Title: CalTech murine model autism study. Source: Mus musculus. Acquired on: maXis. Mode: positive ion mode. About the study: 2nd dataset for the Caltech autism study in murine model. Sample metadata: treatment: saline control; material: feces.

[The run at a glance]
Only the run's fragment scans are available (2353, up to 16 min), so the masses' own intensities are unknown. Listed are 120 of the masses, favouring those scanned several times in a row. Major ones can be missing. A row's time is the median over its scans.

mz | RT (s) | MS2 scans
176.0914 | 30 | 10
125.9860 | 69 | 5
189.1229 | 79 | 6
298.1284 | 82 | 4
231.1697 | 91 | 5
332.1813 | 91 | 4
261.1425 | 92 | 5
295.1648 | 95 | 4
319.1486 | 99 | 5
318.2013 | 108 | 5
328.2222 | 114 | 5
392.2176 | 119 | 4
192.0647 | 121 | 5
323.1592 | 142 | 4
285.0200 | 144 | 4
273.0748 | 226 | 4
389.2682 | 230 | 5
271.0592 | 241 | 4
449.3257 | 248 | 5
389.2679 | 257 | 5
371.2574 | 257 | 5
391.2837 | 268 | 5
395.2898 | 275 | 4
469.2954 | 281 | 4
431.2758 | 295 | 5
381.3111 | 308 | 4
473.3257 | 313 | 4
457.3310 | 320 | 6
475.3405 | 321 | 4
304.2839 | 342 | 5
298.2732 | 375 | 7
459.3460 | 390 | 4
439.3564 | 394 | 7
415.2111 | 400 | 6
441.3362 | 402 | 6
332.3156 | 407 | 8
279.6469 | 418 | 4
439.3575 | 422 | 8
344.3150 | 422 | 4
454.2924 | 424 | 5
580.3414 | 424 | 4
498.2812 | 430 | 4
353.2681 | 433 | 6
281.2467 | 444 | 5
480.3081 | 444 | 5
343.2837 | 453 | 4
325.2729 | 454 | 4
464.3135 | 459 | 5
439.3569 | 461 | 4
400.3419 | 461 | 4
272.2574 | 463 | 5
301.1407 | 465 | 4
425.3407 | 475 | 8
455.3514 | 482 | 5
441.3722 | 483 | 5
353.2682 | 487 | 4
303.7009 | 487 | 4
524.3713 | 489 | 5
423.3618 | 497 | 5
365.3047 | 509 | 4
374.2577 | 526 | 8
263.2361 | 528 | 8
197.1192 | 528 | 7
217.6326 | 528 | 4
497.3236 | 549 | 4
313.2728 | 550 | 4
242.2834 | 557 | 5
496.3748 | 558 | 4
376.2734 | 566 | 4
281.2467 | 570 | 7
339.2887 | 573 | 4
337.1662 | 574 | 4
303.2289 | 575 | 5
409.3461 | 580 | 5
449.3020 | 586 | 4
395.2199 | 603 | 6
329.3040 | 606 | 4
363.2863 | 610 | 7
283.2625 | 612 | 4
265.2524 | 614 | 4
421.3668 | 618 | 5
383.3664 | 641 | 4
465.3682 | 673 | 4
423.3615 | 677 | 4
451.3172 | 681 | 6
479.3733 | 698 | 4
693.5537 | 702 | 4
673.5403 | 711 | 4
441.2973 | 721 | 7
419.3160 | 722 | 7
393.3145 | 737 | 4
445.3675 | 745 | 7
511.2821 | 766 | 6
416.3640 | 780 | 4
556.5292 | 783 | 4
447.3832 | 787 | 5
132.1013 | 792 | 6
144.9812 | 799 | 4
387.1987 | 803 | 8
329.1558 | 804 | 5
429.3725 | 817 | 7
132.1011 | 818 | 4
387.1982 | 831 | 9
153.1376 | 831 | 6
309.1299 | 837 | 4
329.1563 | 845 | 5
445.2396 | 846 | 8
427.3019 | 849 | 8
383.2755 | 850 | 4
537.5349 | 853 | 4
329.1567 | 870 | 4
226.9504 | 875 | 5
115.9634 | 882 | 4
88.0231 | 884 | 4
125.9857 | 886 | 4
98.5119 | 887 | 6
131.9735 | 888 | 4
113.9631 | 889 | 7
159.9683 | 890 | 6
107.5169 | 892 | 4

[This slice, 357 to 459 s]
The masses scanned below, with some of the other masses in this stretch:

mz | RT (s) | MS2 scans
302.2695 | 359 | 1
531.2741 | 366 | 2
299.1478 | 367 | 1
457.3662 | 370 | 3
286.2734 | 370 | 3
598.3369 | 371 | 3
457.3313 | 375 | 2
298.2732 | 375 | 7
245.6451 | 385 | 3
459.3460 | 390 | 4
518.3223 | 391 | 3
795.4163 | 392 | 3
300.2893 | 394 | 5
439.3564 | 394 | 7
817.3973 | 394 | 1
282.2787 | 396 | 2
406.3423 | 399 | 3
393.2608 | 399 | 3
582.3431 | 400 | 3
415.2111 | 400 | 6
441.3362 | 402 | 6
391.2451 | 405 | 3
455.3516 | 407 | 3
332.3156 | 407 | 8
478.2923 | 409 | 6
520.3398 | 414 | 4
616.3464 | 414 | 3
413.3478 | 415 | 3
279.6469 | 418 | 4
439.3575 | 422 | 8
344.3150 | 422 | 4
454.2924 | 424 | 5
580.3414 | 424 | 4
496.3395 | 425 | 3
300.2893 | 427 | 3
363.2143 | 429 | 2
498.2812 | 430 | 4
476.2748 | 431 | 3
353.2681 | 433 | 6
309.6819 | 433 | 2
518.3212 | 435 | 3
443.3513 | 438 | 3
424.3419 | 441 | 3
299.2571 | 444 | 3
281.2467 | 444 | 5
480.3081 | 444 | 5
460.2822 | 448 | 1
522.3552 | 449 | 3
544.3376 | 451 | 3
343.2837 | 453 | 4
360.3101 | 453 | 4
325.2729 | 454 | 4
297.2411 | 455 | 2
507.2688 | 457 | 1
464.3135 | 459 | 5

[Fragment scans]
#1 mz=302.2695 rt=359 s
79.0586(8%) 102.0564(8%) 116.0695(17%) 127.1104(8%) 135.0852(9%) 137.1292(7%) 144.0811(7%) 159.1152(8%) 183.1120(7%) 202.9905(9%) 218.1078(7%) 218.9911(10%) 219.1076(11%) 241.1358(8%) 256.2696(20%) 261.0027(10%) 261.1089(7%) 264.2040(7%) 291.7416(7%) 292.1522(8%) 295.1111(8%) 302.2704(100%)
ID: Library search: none. No formula scored well. Low-mass fragments fit 116.0695 C5H10NO2+.

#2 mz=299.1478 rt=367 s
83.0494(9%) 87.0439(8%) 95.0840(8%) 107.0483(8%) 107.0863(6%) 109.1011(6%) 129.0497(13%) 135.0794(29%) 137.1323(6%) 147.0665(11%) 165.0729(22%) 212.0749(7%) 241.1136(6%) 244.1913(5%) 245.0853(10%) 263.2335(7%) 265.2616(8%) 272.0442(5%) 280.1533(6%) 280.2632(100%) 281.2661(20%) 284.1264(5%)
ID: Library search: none. No formula scored well. Low-mass fragments fit 137.1323 C10H17+, 109.1011 C8H13+, 87.0439 C4H7O2+, 83.0494 C5H7O+.

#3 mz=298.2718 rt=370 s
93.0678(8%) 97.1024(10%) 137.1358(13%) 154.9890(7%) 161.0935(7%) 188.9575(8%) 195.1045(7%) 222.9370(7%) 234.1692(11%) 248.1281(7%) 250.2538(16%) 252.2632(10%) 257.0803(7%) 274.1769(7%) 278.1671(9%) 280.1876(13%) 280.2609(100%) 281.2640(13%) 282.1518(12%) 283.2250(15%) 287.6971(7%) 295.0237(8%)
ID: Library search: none. No formula scored well. Losses from the precursor: H2O to 280.2609.

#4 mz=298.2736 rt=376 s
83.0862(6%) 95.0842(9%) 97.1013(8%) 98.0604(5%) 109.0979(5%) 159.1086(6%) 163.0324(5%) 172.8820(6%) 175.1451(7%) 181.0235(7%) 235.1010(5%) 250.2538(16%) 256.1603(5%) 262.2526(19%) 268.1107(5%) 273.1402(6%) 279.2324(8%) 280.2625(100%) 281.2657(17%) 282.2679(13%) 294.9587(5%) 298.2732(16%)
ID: Composition C18H36NO2+; not identified further.
Annotated peaks:
m/z 83.0862 C6H11+
m/z 95.0842 C7H11+
m/z 97.1013 C7H13+
m/z 98.0604 C5H8NO+
m/z 262.2526 C18H32N+ (2 H2O lost)
m/z 280.2625 C18H34NO+ (H2O lost)
m/z 298.2732 C18H36NO2+ precursor

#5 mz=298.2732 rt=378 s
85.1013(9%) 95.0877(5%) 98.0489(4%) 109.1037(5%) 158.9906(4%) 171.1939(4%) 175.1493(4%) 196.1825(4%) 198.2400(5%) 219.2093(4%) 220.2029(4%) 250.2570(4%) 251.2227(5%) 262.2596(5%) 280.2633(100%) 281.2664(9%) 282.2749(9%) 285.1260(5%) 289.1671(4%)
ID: Composition C18H36NO2+; not identified further.
Annotated peaks:
m/z 85.1013 C6H13+
m/z 219.2093 C16H27+
m/z 280.2633 C18H34NO+ (H2O lost)

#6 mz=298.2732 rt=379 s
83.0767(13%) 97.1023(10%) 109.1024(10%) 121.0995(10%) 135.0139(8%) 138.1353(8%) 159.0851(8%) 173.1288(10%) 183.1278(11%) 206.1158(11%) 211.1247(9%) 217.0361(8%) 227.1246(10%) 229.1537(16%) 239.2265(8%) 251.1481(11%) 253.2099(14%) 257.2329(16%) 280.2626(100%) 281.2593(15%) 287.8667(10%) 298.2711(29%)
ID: Composition C18H36NO2+; not identified further.
Annotated peaks:
m/z 280.2626 C18H34NO+ (H2O lost)
m/z 298.2711 C18H36NO2+ precursor

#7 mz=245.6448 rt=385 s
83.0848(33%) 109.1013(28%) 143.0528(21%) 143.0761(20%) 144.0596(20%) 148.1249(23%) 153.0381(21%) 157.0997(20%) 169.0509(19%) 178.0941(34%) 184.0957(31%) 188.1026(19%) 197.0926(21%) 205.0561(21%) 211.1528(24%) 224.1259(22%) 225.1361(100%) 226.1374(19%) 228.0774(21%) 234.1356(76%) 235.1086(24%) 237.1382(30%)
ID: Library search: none. No formula scored well.

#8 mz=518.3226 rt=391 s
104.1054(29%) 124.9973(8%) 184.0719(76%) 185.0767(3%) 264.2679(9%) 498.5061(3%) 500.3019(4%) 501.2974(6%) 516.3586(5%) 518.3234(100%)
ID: LPC 18:3, C26H48NO7P, [M+H]+; lysophosphatidylcholine by its class-specific fragments.
Annotated peaks:
m/z 184.0719 C5H15NO4P+
m/z 264.2679 C18H34N+
m/z 501.2974 C26H46O7P+ (NH3 lost)
m/z 518.3234 C26H49NO7P+ precursor

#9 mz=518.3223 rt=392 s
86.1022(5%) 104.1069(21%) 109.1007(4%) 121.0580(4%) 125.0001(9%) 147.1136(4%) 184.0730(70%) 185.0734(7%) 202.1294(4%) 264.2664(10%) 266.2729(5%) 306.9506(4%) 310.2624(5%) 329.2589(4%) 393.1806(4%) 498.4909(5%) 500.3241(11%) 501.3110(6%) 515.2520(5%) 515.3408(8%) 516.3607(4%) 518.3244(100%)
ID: Level 3: LPC 18:3 | C26H48NO7P | [M+H]+.
Annotated peaks:
m/z 104.1069 C5H14NO+
m/z 109.1007 C8H13+
m/z 125.0001 C2H6O4P+
m/z 184.0730 C5H15NO4P+
m/z 518.3244 C26H49NO7P+ precursor

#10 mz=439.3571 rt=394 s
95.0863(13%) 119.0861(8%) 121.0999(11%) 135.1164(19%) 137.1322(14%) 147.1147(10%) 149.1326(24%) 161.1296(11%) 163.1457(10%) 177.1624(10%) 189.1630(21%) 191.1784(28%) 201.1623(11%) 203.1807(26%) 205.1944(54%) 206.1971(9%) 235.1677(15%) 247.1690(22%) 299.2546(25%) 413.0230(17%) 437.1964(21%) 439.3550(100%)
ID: Composition C30H47O2+; not identified further.
Annotated peaks:
m/z 119.0861 C9H11+
m/z 121.0999 C9H13+
m/z 135.1164 C10H15+
m/z 137.1322 C10H17+
m/z 149.1326 C11H17+
m/z 177.1624 C13H21+
m/z 189.1630 C14H21+
m/z 191.1784 C14H23+
m/z 201.1623 C15H21+
m/z 205.1944 C15H25+
m/z 235.1677 C15H23O2+
m/z 247.1690 C16H23O2+
m/z 439.3550 C30H47O2+ precursor

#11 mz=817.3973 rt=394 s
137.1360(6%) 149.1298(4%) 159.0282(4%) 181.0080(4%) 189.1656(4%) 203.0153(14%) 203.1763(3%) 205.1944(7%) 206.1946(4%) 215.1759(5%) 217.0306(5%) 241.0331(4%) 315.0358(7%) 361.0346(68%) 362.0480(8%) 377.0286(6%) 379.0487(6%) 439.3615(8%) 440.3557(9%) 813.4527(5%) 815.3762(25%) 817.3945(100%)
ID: Likely formula C41H62O15 ([M+Na]+, ion C41H62NaO15+).

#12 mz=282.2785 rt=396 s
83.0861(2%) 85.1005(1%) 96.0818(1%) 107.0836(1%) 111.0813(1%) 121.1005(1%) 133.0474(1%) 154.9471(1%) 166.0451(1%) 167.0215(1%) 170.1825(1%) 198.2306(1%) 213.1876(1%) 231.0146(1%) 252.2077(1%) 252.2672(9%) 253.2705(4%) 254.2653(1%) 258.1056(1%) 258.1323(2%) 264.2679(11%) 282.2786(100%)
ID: Composition C18H36NO+; not identified further.
Annotated peaks:
m/z 83.0861 C6H11+
m/z 85.1005 C6H13+
m/z 121.1005 C9H13+
m/z 252.2672 C17H34N+ (CH2O lost)
m/z 264.2679 C18H34N+ (H2O lost)
m/z 282.2786 C18H36NO+ precursor

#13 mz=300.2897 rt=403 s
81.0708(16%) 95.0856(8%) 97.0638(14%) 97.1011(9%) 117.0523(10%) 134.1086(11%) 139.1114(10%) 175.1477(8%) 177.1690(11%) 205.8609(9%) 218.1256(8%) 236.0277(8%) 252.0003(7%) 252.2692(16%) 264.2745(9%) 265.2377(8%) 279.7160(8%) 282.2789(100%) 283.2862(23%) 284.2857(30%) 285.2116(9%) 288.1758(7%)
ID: Composition C18H38NO2+; not identified further.
Annotated peaks:
m/z 95.0856 C7H11+
m/z 97.0638 C6H9O+
m/z 97.1011 C7H13+
m/z 134.1086 C10H14+•
m/z 139.1114 C9H15O+
m/z 282.2789 C18H36NO+ (H2O lost)

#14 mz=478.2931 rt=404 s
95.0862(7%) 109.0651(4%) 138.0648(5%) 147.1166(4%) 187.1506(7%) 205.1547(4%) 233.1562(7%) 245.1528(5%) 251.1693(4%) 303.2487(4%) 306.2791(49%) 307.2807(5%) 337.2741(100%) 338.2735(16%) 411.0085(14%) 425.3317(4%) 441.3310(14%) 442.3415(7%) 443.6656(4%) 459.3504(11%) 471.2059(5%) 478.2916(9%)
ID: LPE 18:2, C23H44NO7P, [M+H]+; lysophosphatidylethanolamine by its class-specific fragments.
Annotated peaks:
m/z 109.0651 C7H9O+
m/z 147.1166 C11H15+
m/z 245.1528 C16H21O2+
m/z 306.2791 C20H36NO+
m/z 478.2916 C23H45NO7P+ precursor

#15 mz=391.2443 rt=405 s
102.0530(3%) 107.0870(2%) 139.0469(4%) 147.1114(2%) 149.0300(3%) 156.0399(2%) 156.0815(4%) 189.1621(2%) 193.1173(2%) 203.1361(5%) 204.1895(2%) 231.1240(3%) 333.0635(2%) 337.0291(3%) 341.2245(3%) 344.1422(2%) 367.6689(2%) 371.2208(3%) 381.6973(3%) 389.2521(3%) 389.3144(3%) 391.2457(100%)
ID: Best ion formula, uncertain: C21H36NaO5+. Another ion of the same compound would help confirm this.

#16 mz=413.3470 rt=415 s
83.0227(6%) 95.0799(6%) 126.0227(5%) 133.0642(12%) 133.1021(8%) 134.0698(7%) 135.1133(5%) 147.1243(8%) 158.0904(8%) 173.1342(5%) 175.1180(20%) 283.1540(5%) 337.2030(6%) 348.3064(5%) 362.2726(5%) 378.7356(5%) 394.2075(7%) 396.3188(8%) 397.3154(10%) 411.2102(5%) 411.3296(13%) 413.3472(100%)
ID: Composition C22H45N4O3+; not identified further. A better scan would help confirm this.

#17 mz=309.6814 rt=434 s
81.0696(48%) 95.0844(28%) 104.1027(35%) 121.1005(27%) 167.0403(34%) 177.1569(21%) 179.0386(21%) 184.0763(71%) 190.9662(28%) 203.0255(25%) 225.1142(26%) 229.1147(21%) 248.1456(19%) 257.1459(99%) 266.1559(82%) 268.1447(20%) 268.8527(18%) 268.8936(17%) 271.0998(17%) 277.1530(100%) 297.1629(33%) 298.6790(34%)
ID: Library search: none. No formula scored well. Low-mass fragments fit 81.0696 C6H9+.

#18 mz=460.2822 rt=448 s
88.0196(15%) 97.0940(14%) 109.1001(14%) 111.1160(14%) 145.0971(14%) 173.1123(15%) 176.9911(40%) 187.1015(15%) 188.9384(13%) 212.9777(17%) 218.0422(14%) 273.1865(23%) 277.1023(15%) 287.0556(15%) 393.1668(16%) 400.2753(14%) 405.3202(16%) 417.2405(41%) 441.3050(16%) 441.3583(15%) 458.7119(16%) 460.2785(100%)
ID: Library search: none. No formula scored well. Low-mass fragments fit 145.0971 C6H13N2O2+, 111.1160 C8H15+, 109.1001 C8H13+.

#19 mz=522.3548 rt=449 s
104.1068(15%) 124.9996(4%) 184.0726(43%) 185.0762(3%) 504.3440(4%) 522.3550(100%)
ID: Level 3: LPC 18:1 | C26H52NO7P | [M+H]+.
Annotated peaks:
m/z 104.1068 C5H14NO+
m/z 124.9996 C2H6O4P+
m/z 184.0726 C5H15NO4P+
m/z 504.3440 C26H51NO6P+ (H2O lost)
m/z 522.3550 C26H53NO7P+ precursor

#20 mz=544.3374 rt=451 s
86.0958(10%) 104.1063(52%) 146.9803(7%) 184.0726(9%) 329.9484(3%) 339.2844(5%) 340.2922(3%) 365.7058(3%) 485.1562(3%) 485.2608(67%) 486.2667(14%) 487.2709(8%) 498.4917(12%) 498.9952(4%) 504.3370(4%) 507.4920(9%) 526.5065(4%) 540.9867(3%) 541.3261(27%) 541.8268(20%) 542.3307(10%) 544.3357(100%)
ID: Comes out with scan 19, and the two masses fit one molecule, C26H52NO7P, as [M+H]+ there and [M+Na]+ here. That would make the ion C26H52NNaO7P+.
Annotated peaks:
m/z 86.0958 C5H12N+
m/z 104.1063 C5H14NO+
m/z 146.9803 C2H5NaO4P+
m/z 339.2844 C19H40NaO3+
m/z 485.2608 C23H43NaO7P+ (C3H9N lost)
m/z 544.3357 C26H52NNaO7P+ precursor

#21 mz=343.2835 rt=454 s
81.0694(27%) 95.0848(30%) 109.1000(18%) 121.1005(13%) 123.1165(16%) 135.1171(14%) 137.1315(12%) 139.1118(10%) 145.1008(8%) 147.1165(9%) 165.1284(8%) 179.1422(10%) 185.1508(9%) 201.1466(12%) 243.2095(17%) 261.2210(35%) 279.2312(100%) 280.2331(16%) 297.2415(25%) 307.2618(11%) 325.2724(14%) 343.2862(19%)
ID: Composition C20H39O4+; not identified further.
Annotated peaks:
m/z 81.0694 C6H9+
m/z 95.0848 C7H11+
m/z 109.1000 C8H13+
m/z 121.1005 C9H13+
m/z 123.1165 C9H15+
m/z 135.1171 C10H15+
m/z 137.1315 C10H17+
m/z 139.1118 C9H15O+
m/z 145.1008 C11H13+
m/z 147.1165 C11H15+
m/z 179.1422 C12H19O+
m/z 243.2095 C18H27+
m/z 261.2210 C18H29O+
m/z 279.2312 C18H31O2+
m/z 297.2415 C18H33O3+ (C2H6O lost)
m/z 307.2618 C20H35O2+ (2 H2O lost)
m/z 325.2724 C20H37O3+ (H2O lost)
m/z 343.2862 C20H39O4+ precursor

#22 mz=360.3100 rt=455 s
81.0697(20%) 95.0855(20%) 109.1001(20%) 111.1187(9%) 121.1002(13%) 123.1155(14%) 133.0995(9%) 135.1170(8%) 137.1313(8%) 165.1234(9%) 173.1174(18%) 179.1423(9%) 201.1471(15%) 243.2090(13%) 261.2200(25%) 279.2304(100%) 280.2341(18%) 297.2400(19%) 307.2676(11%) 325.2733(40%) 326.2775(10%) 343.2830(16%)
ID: Likely formula C20H38O4 ([M+NH4]+, ion C20H42NO4+).
Annotated peaks:
m/z 81.0697 C6H9+
m/z 95.0855 C7H11+
m/z 109.1001 C8H13+
m/z 121.1002 C9H13+
m/z 123.1155 C9H15+
m/z 135.1170 C10H15+
m/z 137.1313 C10H17+
m/z 173.1174 C9H17O3+
m/z 179.1423 C12H19O+
m/z 201.1471 C11H21O3+
m/z 243.2090 C18H27+
m/z 261.2200 C18H29O+
m/z 279.2304 C18H31O2+
m/z 325.2733 C20H37O3+ (H2O + NH3 lost)
m/z 343.2830 C20H39O4+ (NH3 lost)

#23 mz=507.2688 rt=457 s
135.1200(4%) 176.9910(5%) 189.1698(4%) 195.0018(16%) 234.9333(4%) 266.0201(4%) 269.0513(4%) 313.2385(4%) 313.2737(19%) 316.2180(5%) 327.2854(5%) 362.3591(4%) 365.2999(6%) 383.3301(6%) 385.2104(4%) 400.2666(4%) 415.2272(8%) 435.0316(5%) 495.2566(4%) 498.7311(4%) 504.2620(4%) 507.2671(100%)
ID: Best ion formula, uncertain: C22H45NaO9P+. Another ion of the same compound would help confirm this.

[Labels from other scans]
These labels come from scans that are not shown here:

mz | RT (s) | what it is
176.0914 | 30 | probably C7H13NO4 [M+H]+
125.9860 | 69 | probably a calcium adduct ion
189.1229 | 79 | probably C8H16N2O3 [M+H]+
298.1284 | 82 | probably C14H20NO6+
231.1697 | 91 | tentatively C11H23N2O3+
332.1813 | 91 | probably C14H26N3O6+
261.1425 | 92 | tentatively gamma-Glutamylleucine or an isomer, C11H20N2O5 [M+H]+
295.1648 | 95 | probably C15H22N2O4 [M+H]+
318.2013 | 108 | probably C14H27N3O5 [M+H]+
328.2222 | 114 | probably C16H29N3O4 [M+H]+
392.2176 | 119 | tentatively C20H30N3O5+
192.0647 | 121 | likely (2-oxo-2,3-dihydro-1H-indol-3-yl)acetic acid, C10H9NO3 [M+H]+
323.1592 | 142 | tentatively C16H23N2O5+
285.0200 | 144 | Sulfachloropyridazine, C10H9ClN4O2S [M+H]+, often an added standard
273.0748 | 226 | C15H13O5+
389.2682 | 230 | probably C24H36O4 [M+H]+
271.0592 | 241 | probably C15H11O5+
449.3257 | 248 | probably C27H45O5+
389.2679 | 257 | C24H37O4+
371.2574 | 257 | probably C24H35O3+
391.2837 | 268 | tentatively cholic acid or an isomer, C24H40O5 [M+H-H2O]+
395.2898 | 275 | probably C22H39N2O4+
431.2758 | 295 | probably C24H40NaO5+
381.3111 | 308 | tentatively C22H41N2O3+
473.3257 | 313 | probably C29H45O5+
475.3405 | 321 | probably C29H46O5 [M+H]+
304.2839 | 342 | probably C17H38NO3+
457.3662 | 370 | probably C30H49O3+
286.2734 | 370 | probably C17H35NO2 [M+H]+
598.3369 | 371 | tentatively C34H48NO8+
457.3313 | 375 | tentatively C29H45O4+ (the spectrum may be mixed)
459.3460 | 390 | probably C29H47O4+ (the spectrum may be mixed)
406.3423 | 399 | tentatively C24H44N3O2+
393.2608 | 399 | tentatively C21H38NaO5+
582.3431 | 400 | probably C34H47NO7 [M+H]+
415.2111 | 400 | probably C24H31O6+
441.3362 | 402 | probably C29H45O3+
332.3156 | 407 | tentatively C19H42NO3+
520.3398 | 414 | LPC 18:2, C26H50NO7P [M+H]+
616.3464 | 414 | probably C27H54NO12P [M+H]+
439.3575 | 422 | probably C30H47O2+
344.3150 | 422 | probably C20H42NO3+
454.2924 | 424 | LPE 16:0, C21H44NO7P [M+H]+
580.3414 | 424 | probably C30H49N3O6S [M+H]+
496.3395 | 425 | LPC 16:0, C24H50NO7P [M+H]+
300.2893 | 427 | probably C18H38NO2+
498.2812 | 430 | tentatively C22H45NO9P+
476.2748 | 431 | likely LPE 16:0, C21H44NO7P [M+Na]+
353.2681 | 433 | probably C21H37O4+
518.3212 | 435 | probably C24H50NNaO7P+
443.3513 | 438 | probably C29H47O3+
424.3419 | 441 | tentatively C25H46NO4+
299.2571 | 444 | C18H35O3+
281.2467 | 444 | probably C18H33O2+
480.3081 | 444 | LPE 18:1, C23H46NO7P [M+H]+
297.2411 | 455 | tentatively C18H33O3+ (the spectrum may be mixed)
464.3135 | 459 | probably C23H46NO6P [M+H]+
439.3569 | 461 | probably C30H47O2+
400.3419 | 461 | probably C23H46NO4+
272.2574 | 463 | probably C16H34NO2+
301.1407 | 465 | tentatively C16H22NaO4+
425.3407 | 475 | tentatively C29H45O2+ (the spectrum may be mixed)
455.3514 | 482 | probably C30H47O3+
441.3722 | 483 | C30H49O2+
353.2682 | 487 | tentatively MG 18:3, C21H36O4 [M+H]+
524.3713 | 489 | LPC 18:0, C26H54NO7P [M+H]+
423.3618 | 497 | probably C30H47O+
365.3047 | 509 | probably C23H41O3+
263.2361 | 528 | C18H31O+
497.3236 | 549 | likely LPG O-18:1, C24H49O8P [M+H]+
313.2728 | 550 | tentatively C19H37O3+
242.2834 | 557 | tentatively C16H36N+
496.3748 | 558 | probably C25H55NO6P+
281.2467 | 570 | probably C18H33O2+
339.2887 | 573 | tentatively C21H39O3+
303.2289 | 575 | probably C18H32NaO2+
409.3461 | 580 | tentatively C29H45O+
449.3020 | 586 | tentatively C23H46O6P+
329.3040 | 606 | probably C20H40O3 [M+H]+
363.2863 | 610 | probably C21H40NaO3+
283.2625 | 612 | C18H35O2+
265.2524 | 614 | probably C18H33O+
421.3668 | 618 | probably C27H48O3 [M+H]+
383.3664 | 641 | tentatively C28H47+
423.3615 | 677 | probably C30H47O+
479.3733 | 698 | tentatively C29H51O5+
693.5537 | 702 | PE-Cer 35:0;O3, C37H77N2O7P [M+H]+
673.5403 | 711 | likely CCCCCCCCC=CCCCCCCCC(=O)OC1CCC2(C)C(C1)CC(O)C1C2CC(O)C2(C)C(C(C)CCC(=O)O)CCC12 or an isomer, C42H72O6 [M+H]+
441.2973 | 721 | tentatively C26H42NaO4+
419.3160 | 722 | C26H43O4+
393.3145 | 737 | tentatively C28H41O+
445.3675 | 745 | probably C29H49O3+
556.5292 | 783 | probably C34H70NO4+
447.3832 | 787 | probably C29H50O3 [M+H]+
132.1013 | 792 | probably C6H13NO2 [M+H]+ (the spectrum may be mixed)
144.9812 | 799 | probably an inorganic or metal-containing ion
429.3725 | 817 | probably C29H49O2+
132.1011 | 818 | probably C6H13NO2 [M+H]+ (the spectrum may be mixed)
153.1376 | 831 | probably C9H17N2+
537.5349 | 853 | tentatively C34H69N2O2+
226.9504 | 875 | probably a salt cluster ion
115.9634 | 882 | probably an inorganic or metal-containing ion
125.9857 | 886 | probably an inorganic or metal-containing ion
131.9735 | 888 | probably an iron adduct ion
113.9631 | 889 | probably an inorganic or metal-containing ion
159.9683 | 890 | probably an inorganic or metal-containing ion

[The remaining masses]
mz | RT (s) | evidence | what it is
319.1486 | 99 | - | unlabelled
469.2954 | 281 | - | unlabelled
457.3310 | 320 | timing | probably [M+H-H2O]+ of the molecule that gives 475.3405 (C29H46O5)
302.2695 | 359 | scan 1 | unlabelled
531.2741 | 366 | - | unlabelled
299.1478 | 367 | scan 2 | unlabelled
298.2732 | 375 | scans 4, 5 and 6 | C18H36NO2+
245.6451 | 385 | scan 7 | unlabelled
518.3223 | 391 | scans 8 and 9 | LPC 18:3, C26H48NO7P [M+H]+
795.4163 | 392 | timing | probably [M+H]+ of the molecule that gives 817.3973 (C41H62O15)
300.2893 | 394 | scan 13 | C18H38NO2+
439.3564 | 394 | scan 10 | C30H47O2+
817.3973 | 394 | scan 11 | probably C41H62O15 [M+Na]+
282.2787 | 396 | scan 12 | C18H36NO+
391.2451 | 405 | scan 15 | tentatively C21H36NaO5+
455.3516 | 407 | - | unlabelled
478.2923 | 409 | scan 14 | LPE 18:2, C23H44NO7P [M+H]+
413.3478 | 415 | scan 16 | probably C22H45N4O3+
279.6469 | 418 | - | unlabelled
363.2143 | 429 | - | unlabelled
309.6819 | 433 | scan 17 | unlabelled
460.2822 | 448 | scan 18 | unlabelled
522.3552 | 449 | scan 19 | LPC 18:1, C26H52NO7P [M+H]+
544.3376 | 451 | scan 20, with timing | probably [M+Na]+ of the molecule that gives 522.3552 (LPC 18:1)
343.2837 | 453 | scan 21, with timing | probably [M+H]+ of the molecule that gives 360.3101 (C20H38O4)
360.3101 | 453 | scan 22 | probably C20H38O4 [M+NH4]+
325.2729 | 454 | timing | probably [M+H-H2O]+ of the molecule that gives 360.3101 (C20H38O4)
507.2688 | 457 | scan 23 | tentatively C22H45NaO9P+
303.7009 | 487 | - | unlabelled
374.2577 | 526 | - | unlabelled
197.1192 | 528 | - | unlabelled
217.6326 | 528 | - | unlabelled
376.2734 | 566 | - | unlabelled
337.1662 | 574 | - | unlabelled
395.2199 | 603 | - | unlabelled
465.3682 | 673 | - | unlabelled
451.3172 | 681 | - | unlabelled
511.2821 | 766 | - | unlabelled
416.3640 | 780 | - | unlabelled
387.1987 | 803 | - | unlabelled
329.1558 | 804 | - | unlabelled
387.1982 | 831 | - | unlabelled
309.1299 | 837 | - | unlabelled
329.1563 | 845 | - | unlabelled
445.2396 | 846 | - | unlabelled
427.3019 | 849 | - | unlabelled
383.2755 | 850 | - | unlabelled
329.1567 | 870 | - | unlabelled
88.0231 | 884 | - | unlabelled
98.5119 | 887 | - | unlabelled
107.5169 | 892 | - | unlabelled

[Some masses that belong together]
- At 321 s, 2 masses probably come from one molecule, C29H46O5: 475.3405 [M+H]+ and 457.3310 [M+H-H2O]+.
- At 394 s, 2 masses probably come from one molecule, C41H62O15: 817.3973 [M+Na]+ and 795.4163 [M+H]+.
- At 449 s, 2 masses probably come from one molecule, LPC 18:1 (C26H52NO7P): 522.3552 [M+H]+ and 544.3376 [M+Na]+.
- At 453 s, 3 masses probably come from one molecule, C20H38O4: 360.3101 [M+NH4]+, 343.2837 [M+H]+ and 325.2729 [M+H-H2O]+.